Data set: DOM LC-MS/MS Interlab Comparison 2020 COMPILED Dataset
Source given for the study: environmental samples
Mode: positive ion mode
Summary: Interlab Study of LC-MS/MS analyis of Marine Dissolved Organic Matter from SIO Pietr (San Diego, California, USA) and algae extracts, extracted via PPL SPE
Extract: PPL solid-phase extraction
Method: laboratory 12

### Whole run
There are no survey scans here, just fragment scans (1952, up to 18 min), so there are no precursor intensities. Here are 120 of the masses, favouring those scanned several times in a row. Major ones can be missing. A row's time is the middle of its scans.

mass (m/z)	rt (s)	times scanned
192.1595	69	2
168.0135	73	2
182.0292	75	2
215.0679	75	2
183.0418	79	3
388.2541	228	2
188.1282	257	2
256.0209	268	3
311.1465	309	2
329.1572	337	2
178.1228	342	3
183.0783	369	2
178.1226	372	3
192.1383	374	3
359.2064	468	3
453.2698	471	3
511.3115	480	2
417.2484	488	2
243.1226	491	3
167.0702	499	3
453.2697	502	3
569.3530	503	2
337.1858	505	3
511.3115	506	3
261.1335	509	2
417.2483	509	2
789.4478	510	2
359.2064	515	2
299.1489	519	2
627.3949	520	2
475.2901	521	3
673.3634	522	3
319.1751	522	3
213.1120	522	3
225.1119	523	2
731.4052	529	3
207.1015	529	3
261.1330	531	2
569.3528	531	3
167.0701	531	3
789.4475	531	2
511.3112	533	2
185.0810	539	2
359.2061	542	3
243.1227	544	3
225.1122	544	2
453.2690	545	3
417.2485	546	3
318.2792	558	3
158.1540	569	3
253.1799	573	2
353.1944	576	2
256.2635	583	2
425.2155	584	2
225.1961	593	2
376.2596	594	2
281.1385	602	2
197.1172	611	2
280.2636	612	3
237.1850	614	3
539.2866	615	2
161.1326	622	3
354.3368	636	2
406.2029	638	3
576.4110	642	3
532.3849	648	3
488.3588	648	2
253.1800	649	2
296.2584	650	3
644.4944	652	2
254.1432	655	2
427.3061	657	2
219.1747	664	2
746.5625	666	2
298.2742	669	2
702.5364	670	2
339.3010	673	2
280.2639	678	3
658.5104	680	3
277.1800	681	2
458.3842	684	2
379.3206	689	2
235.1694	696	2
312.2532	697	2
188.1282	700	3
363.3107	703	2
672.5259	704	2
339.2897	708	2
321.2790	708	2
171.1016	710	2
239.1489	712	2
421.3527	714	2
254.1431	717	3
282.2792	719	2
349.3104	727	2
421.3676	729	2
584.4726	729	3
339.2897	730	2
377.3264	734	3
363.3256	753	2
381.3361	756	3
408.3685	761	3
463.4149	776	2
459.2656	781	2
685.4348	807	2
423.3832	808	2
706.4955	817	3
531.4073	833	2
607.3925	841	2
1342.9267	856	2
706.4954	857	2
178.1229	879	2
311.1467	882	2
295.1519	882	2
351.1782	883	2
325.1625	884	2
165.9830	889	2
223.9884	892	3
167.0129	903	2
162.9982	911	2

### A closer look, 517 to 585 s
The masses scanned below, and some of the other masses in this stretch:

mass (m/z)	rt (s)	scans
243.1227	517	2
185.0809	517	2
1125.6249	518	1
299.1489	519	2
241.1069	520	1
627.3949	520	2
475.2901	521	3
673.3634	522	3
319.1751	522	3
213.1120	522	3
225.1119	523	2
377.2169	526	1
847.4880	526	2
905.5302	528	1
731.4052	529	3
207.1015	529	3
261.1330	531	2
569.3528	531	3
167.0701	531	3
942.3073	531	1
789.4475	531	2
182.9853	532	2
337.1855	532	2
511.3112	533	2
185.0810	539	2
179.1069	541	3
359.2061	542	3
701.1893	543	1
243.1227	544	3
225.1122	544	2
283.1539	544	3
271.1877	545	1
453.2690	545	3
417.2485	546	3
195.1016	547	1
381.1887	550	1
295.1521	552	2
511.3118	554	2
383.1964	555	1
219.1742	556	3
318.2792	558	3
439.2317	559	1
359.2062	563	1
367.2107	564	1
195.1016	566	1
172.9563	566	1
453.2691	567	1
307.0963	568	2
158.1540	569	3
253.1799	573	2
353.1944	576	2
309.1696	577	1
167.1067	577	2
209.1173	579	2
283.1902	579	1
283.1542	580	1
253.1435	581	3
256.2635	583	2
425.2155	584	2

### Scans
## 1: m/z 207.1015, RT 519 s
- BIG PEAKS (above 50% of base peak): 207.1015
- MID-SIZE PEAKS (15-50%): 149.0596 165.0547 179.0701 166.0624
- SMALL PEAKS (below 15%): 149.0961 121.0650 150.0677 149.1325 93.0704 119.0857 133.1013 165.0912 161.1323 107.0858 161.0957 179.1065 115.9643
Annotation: Ion formula C12H15O3+; adduct and structure open.
Peaks:
- 207.1015: C12H15O3+ precursor
- 179.1065: C11H15O2+
- 179.0701: C10H11O3+
- 165.0912: C10H13O2+
- 165.0547: C9H9O3+
- 161.0957: C11H13O+
- 149.0961: C10H13O+
- 149.0596: C9H9O2+
- 133.1013: C10H13+
- 121.0650: C8H9O+
- 119.0857: C9H11+
- 107.0858: C8H11+
- 93.0704: C7H9+

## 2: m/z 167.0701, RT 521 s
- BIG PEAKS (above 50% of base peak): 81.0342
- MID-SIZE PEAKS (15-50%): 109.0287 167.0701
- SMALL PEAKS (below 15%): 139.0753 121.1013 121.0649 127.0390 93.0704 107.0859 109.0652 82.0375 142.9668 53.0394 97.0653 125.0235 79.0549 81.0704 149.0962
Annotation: Ion formula C9H11O3+; adduct and structure open.
Peaks:
- 167.0701: C9H11O3+ precursor
- 139.0753: C8H11O2+
- 127.0390: C6H7O3+
- 121.0649: C8H9O+
- 109.0652: C7H9O+
- 109.0287: C6H5O2+
- 93.0704: C7H9+
- 81.0342: C5H5O+

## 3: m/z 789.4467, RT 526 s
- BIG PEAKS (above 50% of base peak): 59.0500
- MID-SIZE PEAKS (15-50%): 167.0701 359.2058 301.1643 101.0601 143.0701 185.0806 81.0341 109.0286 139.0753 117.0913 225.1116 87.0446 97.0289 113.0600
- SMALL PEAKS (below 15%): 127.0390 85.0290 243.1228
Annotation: By mass alone: 87.0446 C4H7O2+, 59.0500 C3H7O+. Formula: undetermined. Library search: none.

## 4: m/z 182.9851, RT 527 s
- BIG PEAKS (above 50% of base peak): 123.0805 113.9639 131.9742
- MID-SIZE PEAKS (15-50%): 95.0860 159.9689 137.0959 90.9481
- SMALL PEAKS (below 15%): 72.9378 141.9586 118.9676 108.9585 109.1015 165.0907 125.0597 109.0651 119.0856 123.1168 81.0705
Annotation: Reads as inorganic or metal-containing ion.

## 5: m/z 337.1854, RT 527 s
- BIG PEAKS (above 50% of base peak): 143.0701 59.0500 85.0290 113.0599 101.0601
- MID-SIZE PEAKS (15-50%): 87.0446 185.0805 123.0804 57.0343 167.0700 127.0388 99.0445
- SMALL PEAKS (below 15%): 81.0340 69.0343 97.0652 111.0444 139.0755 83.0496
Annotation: C15H29O8+; most likely C15H28O8 as [M+H]+. No structure assigned.
Peaks:
- 185.0805: C9H13O4+
- 167.0700: C9H11O3+
- 143.0701: C7H11O3+
- 139.0755: C8H11O2+
- 127.0388: C6H7O3+
- 113.0599: C6H9O2+
- 111.0444: C6H7O2+
- 101.0601: C5H9O2+
- 99.0445: C5H7O2+
- 97.0652: C6H9O+
- 87.0446: C4H7O2+
- 85.0290: C4H5O2+
- 83.0496: C5H7O+
- 81.0340: C5H5O+
- 69.0343: C4H5O+
- 59.0500: C3H7O+
- 57.0343: C3H5O+

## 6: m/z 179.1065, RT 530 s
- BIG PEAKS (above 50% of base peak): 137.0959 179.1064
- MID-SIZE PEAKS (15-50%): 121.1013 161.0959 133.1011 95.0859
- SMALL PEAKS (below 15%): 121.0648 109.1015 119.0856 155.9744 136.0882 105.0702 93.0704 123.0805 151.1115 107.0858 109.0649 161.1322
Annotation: Ion formula C11H15O2+; adduct and structure open.
Peaks:
- 179.1064: C11H15O2+ precursor
- 161.0959: C11H13O+
- 151.1115: C10H15O+
- 133.1011: C10H13+
- 121.0648: C8H9O+
- 119.0856: C9H11+
- 109.1015: C8H13+
- 109.0649: C7H9O+
- 107.0858: C8H11+
- 105.0702: C8H9+
- 95.0859: C7H11+
- 93.0704: C7H9+

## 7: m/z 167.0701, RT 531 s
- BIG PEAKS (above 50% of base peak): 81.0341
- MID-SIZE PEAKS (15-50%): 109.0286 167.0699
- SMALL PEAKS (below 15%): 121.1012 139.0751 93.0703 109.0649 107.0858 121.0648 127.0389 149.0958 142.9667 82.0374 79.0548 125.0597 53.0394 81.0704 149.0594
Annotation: Ion formula C9H11O3+; adduct and structure open.
Peaks:
- 167.0699: C9H11O3+ precursor
- 139.0751: C8H11O2+
- 127.0389: C6H7O3+
- 121.0648: C8H9O+
- 109.0649: C7H9O+
- 109.0286: C6H5O2+
- 93.0703: C7H9+
- 81.0341: C5H5O+
- 79.0548: C6H7+

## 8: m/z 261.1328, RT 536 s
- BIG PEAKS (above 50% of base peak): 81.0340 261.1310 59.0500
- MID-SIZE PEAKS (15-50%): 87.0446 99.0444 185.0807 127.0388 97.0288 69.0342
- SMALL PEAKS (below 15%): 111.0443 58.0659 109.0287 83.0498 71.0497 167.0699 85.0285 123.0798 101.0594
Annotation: C12H21O6+; most likely C12H20O6 as [M+H]+. No structure assigned.
Peaks:
- 185.0807: C9H13O4+
- 167.0699: C9H11O3+
- 127.0388: C6H7O3+
- 111.0443: C6H7O2+
- 109.0287: C6H5O2+
- 101.0594: C5H9O2+
- 99.0444: C5H7O2+
- 97.0288: C5H5O2+
- 87.0446: C4H7O2+
- 85.0285: C4H5O2+
- 83.0498: C5H7O+
- 81.0340: C5H5O+
- 71.0497: C4H7O+
- 69.0342: C4H5O+
- 59.0500: C3H7O+

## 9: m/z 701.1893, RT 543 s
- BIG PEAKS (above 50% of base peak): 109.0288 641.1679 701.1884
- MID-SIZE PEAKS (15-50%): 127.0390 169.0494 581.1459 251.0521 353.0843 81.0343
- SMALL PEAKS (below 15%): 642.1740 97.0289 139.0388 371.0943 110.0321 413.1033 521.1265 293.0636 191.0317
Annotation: C28H38NaO19+; most likely C28H38O19 as [M+Na]+. No structure assigned.
Peaks:
- 701.1884: C28H38NaO19+ precursor
- 641.1679: C26H34NaO17+
- 413.1033: C16H22NaO11+
- 127.0390: C6H7O3+
- 109.0288: C6H5O2+
- 97.0289: C5H5O2+
- 81.0343: C5H5O+
Possible structures for C28H38O19 [M+Na]+ (probability):
- Beta-gentiobiose octaacetate, CC(=O)OCC1OC(OCC2OC(OC(C)=O)C(OC(C)=O)C(OC(C)=O)C2OC(C)=O)C(OC(C)=O)C(OC(C)=O)C1OC(C)=O: 0.19
- Cellobiose octaacetate, CC(=O)OCC1OC(OC2C(COC(C)=O)OC(OC(C)=O)C(OC(C)=O)C2OC(C)=O)C(OC(C)=O)C(OC(C)=O)C1OC(C)=O: 0.09
- CC(=O)OCC(OC(C)=O)C(OC(C)=O)C(OC1OC(COC(C)=O)C(OC(C)=O)C(OC(C)=O)C1OC(C)=O)C(C=O)OC(C)=O: 0.09
- CC(=O)OCC1OC(OC2C(OC(C)=O)OC(COC(C)=O)C(OC(C)=O)C2OC(C)=O)C(OC(C)=O)C(OC(C)=O)C1OC(C)=O: 0.05
- CC(=O)OCC1OC(OC2C(OC(C)=O)C(COC(C)=O)OC(OC(C)=O)C2OC(C)=O)C(OC(C)=O)C(OC(C)=O)C1OC(C)=O: 0.04
- not listed: 0.54

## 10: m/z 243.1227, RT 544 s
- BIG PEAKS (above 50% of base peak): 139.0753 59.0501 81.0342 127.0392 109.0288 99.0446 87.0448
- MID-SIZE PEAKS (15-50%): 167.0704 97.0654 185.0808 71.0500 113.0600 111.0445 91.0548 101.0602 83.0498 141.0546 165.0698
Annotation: Precursor loses C6H10O4 to 97.0654. Formula candidates: C12H19O5+, score 0.61. If right, neutral C12H18O5, [M+H]+. If C12H19O5+: peaks explained: 185.0808 C9H13O4+, 167.0704 C9H11O3+, 141.0546 C7H9O3+, 139.0753 C8H11O2+, 127.0392 C6H7O3+, 113.0600 C6H9O2+, 111.0445 C6H7O2+, 109.0288 C6H5O2+, 101.0602 C5H9O2+, 99.0446 C5H7O2+, 97.0654 C6H9O+, 91.0548 C7H7+, 87.0448 C4H7O2+, 83.0498 C5H7O+, 81.0342 C5H5O+, 71.0500 C4H7O+, 59.0501 C3H7O+. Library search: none. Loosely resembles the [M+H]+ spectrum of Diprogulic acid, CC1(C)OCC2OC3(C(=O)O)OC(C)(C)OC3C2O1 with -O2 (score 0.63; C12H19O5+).

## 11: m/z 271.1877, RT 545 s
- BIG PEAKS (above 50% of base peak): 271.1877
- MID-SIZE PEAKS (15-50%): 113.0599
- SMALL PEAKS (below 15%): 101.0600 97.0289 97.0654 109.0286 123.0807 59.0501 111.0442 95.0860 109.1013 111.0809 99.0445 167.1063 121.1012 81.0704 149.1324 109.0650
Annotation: By mass alone: 59.0501 C3H7O+. Formula candidates: C15H27O4+, score 0.29. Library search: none.

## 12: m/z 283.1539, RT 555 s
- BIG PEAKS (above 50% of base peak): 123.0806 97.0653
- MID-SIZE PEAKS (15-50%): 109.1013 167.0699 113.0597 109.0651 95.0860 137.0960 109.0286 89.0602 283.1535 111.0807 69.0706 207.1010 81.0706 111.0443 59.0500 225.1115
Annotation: Ion formula C15H23O5+; adduct and structure open.
Peaks:
- 283.1535: C15H23O5+ precursor
- 225.1115: C12H17O4+
- 207.1010: C12H15O3+
- 167.0699: C9H11O3+
- 113.0597: C6H9O2+
- 111.0807: C7H11O+
- 111.0443: C6H7O2+
- 109.1013: C8H13+
- 109.0651: C7H9O+
- 109.0286: C6H5O2+
- 97.0653: C6H9O+
- 95.0860: C7H11+
- 89.0602: C4H9O2+
- 81.0706: C6H9+
- 69.0706: C5H9+
- 59.0500: C3H7O+

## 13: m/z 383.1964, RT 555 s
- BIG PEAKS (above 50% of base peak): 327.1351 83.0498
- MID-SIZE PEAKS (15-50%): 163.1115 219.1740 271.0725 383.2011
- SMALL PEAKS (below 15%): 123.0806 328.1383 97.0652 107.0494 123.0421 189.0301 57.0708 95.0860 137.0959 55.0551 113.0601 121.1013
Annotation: Precursor loses C4H8 to 327.1351. By mass alone: 57.0708 C4H9+, 55.0551 C4H7+. Formula candidates: C22H27N2O4+, score 0.36. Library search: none.

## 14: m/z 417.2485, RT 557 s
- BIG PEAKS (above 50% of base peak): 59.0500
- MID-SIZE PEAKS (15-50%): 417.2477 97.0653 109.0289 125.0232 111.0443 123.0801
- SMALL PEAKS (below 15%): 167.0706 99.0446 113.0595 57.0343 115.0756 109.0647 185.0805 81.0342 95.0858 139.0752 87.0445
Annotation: Tentative composition C21H37O8+.
Peaks:
- 417.2477: C21H37O8+ precursor
- 185.0805: C9H13O4+
- 167.0706: C9H11O3+
- 139.0752: C8H11O2+
- 125.0232: C6H5O3+
- 115.0756: C6H11O2+
- 113.0595: C6H9O2+
- 111.0443: C6H7O2+
- 109.0647: C7H9O+
- 109.0289: C6H5O2+
- 99.0446: C5H7O2+
- 97.0653: C6H9O+
- 95.0858: C7H11+
- 87.0445: C4H7O2+
- 81.0342: C5H5O+
- 59.0500: C3H7O+
- 57.0343: C3H5O+

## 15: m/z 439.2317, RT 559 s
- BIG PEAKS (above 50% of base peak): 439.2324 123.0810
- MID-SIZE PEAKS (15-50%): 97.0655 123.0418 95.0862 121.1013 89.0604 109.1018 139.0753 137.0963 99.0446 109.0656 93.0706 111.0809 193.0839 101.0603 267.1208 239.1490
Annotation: C21H36NaO8+; most likely C21H36O8 as [M+Na]+. No structure assigned.
Peaks:
- 439.2324: C21H36NaO8+ precursor
- 239.1490: C10H23O6+
- 193.0839: C9H14NaO3+
- 123.0418: C5H8NaO2+
- 111.0809: C7H11O+
- 109.1018: C8H13+
- 109.0656: C7H9O+
- 101.0603: C5H9O2+
- 99.0446: C5H7O2+
- 97.0655: C6H9O+
- 95.0862: C7H11+
- 93.0706: C7H9+
- 89.0604: C4H9O2+

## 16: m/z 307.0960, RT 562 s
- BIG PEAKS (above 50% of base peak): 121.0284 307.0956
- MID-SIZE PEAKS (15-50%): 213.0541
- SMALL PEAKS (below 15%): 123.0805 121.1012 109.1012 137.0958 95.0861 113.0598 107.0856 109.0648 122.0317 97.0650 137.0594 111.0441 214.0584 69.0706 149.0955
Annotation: Formula candidates: C19H15O4+, score 0.65. If right, neutral C19H14O4, [M+H]+. If C19H15O4+: assigned ions: 213.0541 C13H9O3+, 121.0284 C7H5O2+, 109.0648 C7H9O+. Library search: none.

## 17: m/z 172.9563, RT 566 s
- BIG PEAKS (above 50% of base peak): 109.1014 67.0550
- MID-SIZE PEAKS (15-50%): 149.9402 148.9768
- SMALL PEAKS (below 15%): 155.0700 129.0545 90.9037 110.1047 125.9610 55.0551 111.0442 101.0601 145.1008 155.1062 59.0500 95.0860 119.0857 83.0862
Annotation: Formula: undetermined. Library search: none.

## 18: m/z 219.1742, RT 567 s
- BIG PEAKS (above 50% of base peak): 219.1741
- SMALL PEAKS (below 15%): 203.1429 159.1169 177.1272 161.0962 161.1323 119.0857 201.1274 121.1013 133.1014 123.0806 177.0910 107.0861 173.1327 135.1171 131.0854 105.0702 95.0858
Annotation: Ion formula C15H23O+; adduct and structure open.
Peaks:
- 219.1741: C15H23O+ precursor
- 203.1429: C14H19O+
- 177.1272: C12H17O+
- 173.1327: C13H17+
- 161.1323: C12H17+
- 161.0962: C11H13O+
- 159.1169: C12H15+
- 133.1014: C10H13+
- 131.0854: C10H11+
- 119.0857: C9H11+
- 107.0861: C8H11+
- 105.0702: C8H9+
- 95.0858: C7H11+

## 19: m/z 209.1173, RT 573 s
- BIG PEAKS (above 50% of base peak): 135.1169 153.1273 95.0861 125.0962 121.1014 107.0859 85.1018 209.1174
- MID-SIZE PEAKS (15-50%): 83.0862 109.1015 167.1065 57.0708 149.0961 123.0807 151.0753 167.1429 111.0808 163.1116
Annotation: Ion formula C12H17O3+; adduct and structure open.
Peaks:
- 209.1174: C12H17O3+ precursor
- 167.1065: C10H15O2+
- 163.1116: C11H15O+
- 153.1273: C10H17O+
- 151.0753: C9H11O2+
- 149.0961: C10H13O+
- 111.0808: C7H11O+
- 109.1015: C8H13+
- 107.0859: C8H11+
- 95.0861: C7H11+
- 85.1018: C6H13+
- 83.0862: C6H11+
- 57.0708: C4H9+

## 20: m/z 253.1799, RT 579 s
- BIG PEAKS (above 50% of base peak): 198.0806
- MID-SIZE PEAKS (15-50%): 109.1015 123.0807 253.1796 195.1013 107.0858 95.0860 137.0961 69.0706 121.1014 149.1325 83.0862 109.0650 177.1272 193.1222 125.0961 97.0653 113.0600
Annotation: Ion formula C15H25O3+; adduct and structure open.
Peaks:
- 253.1796: C15H25O3+ precursor
- 195.1013: C11H15O3+
- 193.1222: C12H17O2+
- 177.1272: C12H17O+
- 149.1325: C11H17+
- 113.0600: C6H9O2+
- 109.1015: C8H13+
- 109.0650: C7H9O+
- 107.0858: C8H11+
- 97.0653: C6H9O+
- 95.0860: C7H11+
- 83.0862: C6H11+
- 69.0706: C5H9+

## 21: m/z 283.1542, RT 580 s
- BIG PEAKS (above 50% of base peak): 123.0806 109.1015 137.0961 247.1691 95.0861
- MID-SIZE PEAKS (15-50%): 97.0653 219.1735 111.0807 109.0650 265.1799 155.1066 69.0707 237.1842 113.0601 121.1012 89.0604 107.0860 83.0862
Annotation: C15H23O5+; most likely C15H22O5 as [M+H]+. No structure assigned.
Peaks:
- 155.1066: C9H15O2+
- 113.0601: C6H9O2+
- 111.0807: C7H11O+
- 109.1015: C8H13+
- 109.0650: C7H9O+
- 107.0860: C8H11+
- 97.0653: C6H9O+
- 95.0861: C7H11+
- 89.0604: C4H9O2+
- 83.0862: C6H11+
- 69.0707: C5H9+
Possible structures for C15H22O5 [M+H]+ (probability):
- artemisinin, CC1CCC2C(C)C(=O)OC3OC4(C)CCC1C32OO4: 0.44
- CC(C=CC1(O)C2(C)COC1(C)CC(O)C2)=CC(=O)O: 0.04
- not listed: 0.52

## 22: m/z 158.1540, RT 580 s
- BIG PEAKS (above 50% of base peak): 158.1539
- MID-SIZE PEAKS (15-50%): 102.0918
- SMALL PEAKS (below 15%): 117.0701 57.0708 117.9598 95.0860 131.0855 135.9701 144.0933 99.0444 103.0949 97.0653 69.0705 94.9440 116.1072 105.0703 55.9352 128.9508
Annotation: C9H20NO+; most likely C9H19NO as [M+H]+. No structure assigned. A better scan would help confirm this.
Peaks:
- 158.1539: C9H20NO+ precursor
- 102.0918: C5H12NO+
- 95.0860: C7H11+
- 57.0708: C4H9+

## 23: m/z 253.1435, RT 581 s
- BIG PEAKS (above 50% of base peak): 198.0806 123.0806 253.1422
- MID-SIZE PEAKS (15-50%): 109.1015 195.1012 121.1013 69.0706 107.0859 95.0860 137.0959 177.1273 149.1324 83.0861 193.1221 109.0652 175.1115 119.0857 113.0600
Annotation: Tentative composition C14H21O4+.
Peaks:
- 253.1422: C14H21O4+ precursor
- 195.1012: C11H15O3+
- 193.1221: C12H17O2+
- 177.1273: C12H17O+
- 175.1115: C12H15O+
- 149.1324: C11H17+
- 119.0857: C9H11+
- 113.0600: C6H9O2+
- 109.1015: C8H13+
- 109.0652: C7H9O+
- 107.0859: C8H11+
- 95.0860: C7H11+
- 83.0861: C6H11+
- 69.0706: C5H9+

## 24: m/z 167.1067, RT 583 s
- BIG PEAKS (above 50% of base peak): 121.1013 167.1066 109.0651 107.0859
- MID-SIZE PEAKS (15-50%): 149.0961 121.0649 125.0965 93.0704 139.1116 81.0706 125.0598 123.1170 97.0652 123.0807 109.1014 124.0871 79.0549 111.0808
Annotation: Ion formula C10H15O2+; adduct and structure open.
Peaks:
- 167.1066: C10H15O2+ precursor
- 149.0961: C10H13O+
- 139.1116: C9H15O+
- 125.0598: C7H9O2+
- 121.0649: C8H9O+
- 111.0808: C7H11O+
- 109.1014: C8H13+
- 109.0651: C7H9O+
- 107.0859: C8H11+
- 97.0652: C6H9O+
- 93.0704: C7H9+
- 81.0706: C6H9+
- 79.0549: C6H7+

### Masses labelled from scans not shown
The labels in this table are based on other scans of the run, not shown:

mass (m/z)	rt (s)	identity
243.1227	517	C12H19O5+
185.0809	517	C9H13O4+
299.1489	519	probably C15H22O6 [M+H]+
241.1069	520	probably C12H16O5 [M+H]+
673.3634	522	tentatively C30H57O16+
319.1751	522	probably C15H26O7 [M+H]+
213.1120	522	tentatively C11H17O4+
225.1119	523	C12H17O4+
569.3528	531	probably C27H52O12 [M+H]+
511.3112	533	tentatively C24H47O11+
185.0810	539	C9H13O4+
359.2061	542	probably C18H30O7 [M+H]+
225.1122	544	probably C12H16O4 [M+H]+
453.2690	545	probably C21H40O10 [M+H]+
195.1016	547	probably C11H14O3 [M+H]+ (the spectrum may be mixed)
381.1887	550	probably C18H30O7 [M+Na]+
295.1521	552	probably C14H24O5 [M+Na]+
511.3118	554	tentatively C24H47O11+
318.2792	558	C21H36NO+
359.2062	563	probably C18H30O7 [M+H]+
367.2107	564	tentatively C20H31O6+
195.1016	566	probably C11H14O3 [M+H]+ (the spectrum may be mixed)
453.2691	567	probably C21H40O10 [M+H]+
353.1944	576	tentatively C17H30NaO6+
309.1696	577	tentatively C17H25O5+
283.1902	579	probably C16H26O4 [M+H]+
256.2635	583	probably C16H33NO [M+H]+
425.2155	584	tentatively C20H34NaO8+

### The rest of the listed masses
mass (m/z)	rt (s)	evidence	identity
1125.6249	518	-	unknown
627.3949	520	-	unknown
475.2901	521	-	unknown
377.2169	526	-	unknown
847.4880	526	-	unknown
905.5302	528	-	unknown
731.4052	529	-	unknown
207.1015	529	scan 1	C12H15O3+
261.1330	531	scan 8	probably C12H20O6 [M+H]+
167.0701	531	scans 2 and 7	C9H11O3+
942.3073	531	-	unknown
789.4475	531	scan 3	unknown
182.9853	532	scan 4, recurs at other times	probably an inorganic or metal-containing ion (perhaps background, or a peak's tail)
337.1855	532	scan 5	probably C15H28O8 [M+H]+
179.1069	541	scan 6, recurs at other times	C11H15O2+ (perhaps background, or a peak's tail)
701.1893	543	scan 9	probably C28H38O19 [M+Na]+
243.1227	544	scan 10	unknown
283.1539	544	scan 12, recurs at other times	C15H23O5+ (perhaps background, or a peak's tail)
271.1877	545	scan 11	unknown
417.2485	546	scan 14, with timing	probably [M+H-2H2O]+ of the molecule that gives 453.2690 (C21H40O10)
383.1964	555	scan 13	unknown
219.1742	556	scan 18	C15H23O+
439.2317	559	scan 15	probably C21H36O8 [M+Na]+
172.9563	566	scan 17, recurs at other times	unknown (perhaps background, or a peak's tail)
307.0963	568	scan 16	unknown
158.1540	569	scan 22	probably C9H19NO [M+H]+
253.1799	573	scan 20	C15H25O3+
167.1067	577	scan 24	C10H15O2+
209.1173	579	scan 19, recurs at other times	C12H17O3+ (perhaps background, or a peak's tail)
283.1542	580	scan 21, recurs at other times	probably C15H22O5 [M+H]+ (perhaps background, or a peak's tail)
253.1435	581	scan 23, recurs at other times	tentatively C14H21O4+ (perhaps background, or a peak's tail)

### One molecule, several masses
- At 545 s, 2 masses probably come from one molecule, C21H40O10: 453.2690 [M+H]+ and 417.2485 [M+H-2H2O]+.